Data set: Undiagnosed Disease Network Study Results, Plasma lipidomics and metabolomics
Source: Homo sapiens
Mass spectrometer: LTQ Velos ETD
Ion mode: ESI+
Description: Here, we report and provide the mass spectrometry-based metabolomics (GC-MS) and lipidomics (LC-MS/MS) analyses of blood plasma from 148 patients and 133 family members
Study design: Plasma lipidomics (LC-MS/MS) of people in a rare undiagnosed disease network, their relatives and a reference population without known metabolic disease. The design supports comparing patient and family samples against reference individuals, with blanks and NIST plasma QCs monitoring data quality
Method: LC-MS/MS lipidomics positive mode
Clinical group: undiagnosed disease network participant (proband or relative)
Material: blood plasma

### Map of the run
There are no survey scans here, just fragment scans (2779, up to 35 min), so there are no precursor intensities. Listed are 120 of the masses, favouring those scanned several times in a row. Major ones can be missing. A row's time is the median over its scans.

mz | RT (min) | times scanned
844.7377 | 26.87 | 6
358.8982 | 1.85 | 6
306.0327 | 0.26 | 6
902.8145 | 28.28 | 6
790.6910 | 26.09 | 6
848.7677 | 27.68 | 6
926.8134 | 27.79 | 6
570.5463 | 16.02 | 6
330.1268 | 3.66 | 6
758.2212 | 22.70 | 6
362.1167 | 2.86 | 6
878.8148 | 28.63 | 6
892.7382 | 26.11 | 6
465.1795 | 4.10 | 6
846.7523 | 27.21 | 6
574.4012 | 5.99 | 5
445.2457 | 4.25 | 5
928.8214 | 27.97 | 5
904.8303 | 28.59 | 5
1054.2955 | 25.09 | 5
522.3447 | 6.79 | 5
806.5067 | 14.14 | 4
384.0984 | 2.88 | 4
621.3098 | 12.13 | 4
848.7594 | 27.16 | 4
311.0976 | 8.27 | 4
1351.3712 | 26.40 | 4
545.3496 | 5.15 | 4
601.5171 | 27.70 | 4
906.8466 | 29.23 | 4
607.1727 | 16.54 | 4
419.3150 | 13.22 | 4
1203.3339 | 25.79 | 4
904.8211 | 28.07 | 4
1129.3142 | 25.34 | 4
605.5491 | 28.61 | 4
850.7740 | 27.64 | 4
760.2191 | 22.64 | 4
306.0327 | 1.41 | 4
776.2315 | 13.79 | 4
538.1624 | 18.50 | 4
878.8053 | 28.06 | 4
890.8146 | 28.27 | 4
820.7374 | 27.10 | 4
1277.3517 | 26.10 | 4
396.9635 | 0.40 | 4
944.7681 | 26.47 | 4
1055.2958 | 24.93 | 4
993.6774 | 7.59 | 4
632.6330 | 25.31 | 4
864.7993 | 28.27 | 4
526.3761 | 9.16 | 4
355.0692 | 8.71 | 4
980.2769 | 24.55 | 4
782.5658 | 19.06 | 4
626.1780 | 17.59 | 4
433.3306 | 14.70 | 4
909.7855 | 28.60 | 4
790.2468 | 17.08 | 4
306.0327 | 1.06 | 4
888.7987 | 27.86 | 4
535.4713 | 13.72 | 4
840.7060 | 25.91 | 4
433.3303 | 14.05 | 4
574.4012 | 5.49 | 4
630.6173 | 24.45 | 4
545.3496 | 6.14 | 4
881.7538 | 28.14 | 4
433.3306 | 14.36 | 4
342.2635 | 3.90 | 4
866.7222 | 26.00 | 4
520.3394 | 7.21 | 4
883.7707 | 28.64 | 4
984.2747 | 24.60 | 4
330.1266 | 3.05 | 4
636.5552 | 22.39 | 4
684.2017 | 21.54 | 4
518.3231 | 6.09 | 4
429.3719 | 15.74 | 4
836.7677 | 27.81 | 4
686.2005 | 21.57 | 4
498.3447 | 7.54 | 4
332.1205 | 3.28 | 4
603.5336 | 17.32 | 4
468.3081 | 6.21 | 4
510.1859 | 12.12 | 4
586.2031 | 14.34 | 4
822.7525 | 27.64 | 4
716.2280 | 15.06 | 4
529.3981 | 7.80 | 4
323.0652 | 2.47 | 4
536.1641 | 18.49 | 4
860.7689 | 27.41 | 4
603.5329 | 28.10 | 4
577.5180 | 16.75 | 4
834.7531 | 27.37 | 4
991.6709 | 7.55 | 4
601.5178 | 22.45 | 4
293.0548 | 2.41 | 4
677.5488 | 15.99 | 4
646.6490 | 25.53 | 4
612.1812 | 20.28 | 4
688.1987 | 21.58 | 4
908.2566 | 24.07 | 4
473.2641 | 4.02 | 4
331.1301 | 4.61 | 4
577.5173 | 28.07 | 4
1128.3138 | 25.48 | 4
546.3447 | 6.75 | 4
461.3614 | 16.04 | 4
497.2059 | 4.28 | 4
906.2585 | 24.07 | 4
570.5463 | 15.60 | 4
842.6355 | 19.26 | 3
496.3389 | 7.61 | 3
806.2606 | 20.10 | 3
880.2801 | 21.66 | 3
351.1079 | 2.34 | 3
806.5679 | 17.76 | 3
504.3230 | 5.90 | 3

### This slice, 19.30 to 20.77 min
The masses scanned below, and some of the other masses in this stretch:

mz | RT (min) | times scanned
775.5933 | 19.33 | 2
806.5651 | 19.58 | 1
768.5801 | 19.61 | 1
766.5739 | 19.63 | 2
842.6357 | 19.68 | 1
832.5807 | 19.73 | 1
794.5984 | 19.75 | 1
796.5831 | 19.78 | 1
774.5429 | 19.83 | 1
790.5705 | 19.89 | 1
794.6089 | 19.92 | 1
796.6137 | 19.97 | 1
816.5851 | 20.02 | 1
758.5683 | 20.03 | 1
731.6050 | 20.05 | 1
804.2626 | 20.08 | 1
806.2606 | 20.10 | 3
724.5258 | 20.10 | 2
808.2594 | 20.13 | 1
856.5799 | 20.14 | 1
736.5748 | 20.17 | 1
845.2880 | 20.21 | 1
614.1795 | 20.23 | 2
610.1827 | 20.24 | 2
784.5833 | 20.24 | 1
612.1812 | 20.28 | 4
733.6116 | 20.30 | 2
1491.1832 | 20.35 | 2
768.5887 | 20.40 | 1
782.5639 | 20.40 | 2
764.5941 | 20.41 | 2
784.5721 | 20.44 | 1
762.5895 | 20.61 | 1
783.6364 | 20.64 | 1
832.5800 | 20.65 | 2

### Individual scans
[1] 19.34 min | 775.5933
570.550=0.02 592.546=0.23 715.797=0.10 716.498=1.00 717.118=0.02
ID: Ion formula probably C42H84N2O8P+. This scan alone may not settle the call. Much of the strong signal is not assigned to this ion.

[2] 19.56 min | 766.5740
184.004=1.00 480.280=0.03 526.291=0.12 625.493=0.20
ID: Ion formula probably C44H81NO7P+.

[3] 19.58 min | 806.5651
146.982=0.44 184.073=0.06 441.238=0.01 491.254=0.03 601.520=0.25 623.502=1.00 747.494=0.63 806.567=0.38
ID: Likely the lipid PC 36:3 (C44H82NO8P, [M+Na]+). Estimated probability 0.84.
Peaks: 146.982 C2H5NaO4P+ | 601.520 C39H69O4+ | 747.494 C41H73NaO8P+ | 806.567 C44H82NNaO8P+ precursor

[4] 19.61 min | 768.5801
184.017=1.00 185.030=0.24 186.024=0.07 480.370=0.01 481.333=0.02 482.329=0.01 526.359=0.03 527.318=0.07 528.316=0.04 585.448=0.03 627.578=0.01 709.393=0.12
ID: Ion formula probably C44H81NO7P+. The selected precursor is its M+2 isotope peak.

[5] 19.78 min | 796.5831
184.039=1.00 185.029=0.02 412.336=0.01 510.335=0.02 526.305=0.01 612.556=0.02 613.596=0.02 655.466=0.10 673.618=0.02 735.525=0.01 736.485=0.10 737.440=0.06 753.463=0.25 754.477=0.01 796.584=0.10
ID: Likely formula C45H82NO8P ([M+H]+, ion C45H83NO8P+). Estimated probability 0.84. Class: Glycerophospholipids.
Peaks: 184.039 C11H6NO2+ | 796.584 C45H83NO8P+ precursor

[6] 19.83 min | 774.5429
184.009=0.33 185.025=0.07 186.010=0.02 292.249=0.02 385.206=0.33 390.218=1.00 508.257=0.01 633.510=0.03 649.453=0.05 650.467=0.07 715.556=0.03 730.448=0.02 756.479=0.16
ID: The ion is C45H77NO7P+. Estimated probability 0.93. Class: Glycerophospholipids. This scan alone may not settle the call.
Peaks: 390.218 C22H33NO3P+

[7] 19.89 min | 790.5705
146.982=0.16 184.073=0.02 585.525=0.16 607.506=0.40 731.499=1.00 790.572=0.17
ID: Likely formula C44H82NO7P ([M+Na]+, ion C44H82NNaO7P+). Estimated probability 0.77. Class: Glycerophospholipids.
Peaks: 146.982 C2H5NaO4P+ | 585.525 C39H69O3+ | 731.499 C41H73NaO7P+ | 790.572 C44H82NNaO7P+ precursor

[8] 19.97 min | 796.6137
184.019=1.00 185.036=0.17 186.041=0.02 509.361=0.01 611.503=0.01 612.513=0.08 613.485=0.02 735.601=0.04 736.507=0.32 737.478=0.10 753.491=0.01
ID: Ion formula probably C46H85NO7P+. The selected precursor is its M+2 isotope peak.

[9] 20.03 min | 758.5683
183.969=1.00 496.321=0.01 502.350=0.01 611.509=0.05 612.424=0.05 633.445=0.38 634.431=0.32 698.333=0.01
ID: Ion formula probably C42H81NO8P+. This scan alone may not settle the call. Much of the strong signal is not assigned to this ion.

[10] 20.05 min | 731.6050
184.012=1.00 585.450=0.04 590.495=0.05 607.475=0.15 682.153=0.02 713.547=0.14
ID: The ion is C41H84N2O6P+. Estimated probability 0.93.

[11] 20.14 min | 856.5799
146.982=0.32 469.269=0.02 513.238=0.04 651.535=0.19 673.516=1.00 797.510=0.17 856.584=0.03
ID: Tentatively the lipid PC 40:6 (C48H84NO8P, [M+Na]+). Estimated probability 0.61.
Peaks: 146.982 C2H5NaO4P+ | 797.510 C45H75NaO8P+ | 856.584 C48H84NNaO8P+ precursor

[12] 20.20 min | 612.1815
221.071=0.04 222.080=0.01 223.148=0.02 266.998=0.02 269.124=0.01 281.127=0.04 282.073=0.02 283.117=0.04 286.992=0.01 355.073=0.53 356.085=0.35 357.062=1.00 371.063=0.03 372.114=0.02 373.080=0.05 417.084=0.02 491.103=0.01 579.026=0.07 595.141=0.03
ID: Formula candidates: C29H30N3O12+ 0.13. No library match.

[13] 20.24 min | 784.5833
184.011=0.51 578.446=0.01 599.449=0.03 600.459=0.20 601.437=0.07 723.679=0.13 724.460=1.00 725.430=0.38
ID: Ion formula probably C44H83NO8P+. Much of the strong signal is not assigned to this ion.

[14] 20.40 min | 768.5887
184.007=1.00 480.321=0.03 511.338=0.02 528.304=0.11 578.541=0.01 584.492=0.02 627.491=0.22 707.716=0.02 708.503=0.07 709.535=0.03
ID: Ion formula probably C44H83NO7P+. This scan alone may not settle the call. Estimated probability 0.77.

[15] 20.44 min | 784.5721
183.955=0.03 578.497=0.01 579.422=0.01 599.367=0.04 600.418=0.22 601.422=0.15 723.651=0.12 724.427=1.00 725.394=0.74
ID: The ion is C42H82NNaO8P+. The selected precursor is its M+2 isotope peak.

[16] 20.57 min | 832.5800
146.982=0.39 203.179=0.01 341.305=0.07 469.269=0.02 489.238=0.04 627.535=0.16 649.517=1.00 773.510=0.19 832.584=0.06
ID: Tentatively the lipid PC 38:4 (C46H84NO8P, [M+Na]+). Estimated probability 0.50.
Peaks: 146.982 C2H5NaO4P+ | 341.305 C21H41O3+ | 489.238 C25H39NaO6P+ | 773.510 C43H75NaO8P+ | 832.584 C46H84NNaO8P+ precursor

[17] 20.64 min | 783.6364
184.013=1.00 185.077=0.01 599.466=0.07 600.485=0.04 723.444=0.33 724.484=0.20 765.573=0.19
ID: Likely formula C45H87N2O6P ([M+H]+, ion C45H88N2O6P+). Estimated probability 0.88. Class: Sphingolipids. This scan alone may not settle the call.

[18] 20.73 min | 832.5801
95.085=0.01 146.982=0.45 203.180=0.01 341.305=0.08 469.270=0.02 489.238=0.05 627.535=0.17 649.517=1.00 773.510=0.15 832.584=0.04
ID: Tentatively the lipid PC 38:4 (C46H84NO8P, [M+Na]+). Estimated probability 0.50.
Peaks: 146.982 C2H5NaO4P+ | 341.305 C21H41O3+ | 489.238 C25H39NaO6P+ | 773.510 C43H75NaO8P+ | 832.584 C46H84NNaO8P+ precursor

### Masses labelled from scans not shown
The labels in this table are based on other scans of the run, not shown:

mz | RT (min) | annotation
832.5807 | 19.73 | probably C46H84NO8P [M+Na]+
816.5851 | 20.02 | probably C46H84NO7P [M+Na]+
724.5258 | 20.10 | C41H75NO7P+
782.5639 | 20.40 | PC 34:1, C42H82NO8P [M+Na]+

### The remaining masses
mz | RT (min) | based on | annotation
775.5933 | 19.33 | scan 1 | tentatively C42H84N2O8P+ (the spectrum may be mixed)
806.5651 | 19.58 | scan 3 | likely PC 36:3, C44H82NO8P [M+Na]+
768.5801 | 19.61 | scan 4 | perhaps an isotope peak of C44H81NO7P+
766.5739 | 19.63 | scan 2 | tentatively C44H81NO7P+
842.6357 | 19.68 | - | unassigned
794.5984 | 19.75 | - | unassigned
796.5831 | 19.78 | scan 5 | probably C45H82NO8P [M+H]+
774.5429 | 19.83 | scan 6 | probably C45H77NO7P+
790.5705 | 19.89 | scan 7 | probably C44H82NO7P [M+Na]+
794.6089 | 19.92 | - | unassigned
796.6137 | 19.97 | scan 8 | perhaps an isotope peak of C46H85NO7P+
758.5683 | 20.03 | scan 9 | tentatively C42H81NO8P+ (the spectrum may be mixed)
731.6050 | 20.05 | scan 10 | C41H84N2O6P+
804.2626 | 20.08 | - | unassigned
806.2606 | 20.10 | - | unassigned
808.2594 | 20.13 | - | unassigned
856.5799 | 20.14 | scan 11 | tentatively PC 40:6, C48H84NO8P [M+Na]+
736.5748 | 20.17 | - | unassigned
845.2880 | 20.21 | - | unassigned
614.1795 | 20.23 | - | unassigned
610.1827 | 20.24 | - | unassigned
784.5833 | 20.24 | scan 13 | tentatively C44H83NO8P+ (the spectrum may be mixed)
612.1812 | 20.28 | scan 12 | unassigned
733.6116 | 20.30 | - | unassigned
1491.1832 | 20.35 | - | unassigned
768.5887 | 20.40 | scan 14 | tentatively C44H83NO7P+
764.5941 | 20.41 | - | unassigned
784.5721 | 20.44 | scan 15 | perhaps an isotope peak of C42H82NNaO8P+
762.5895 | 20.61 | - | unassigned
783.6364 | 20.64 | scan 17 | probably C45H87N2O6P [M+H]+
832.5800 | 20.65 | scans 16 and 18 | tentatively PC 38:4, C46H84NO8P [M+Na]+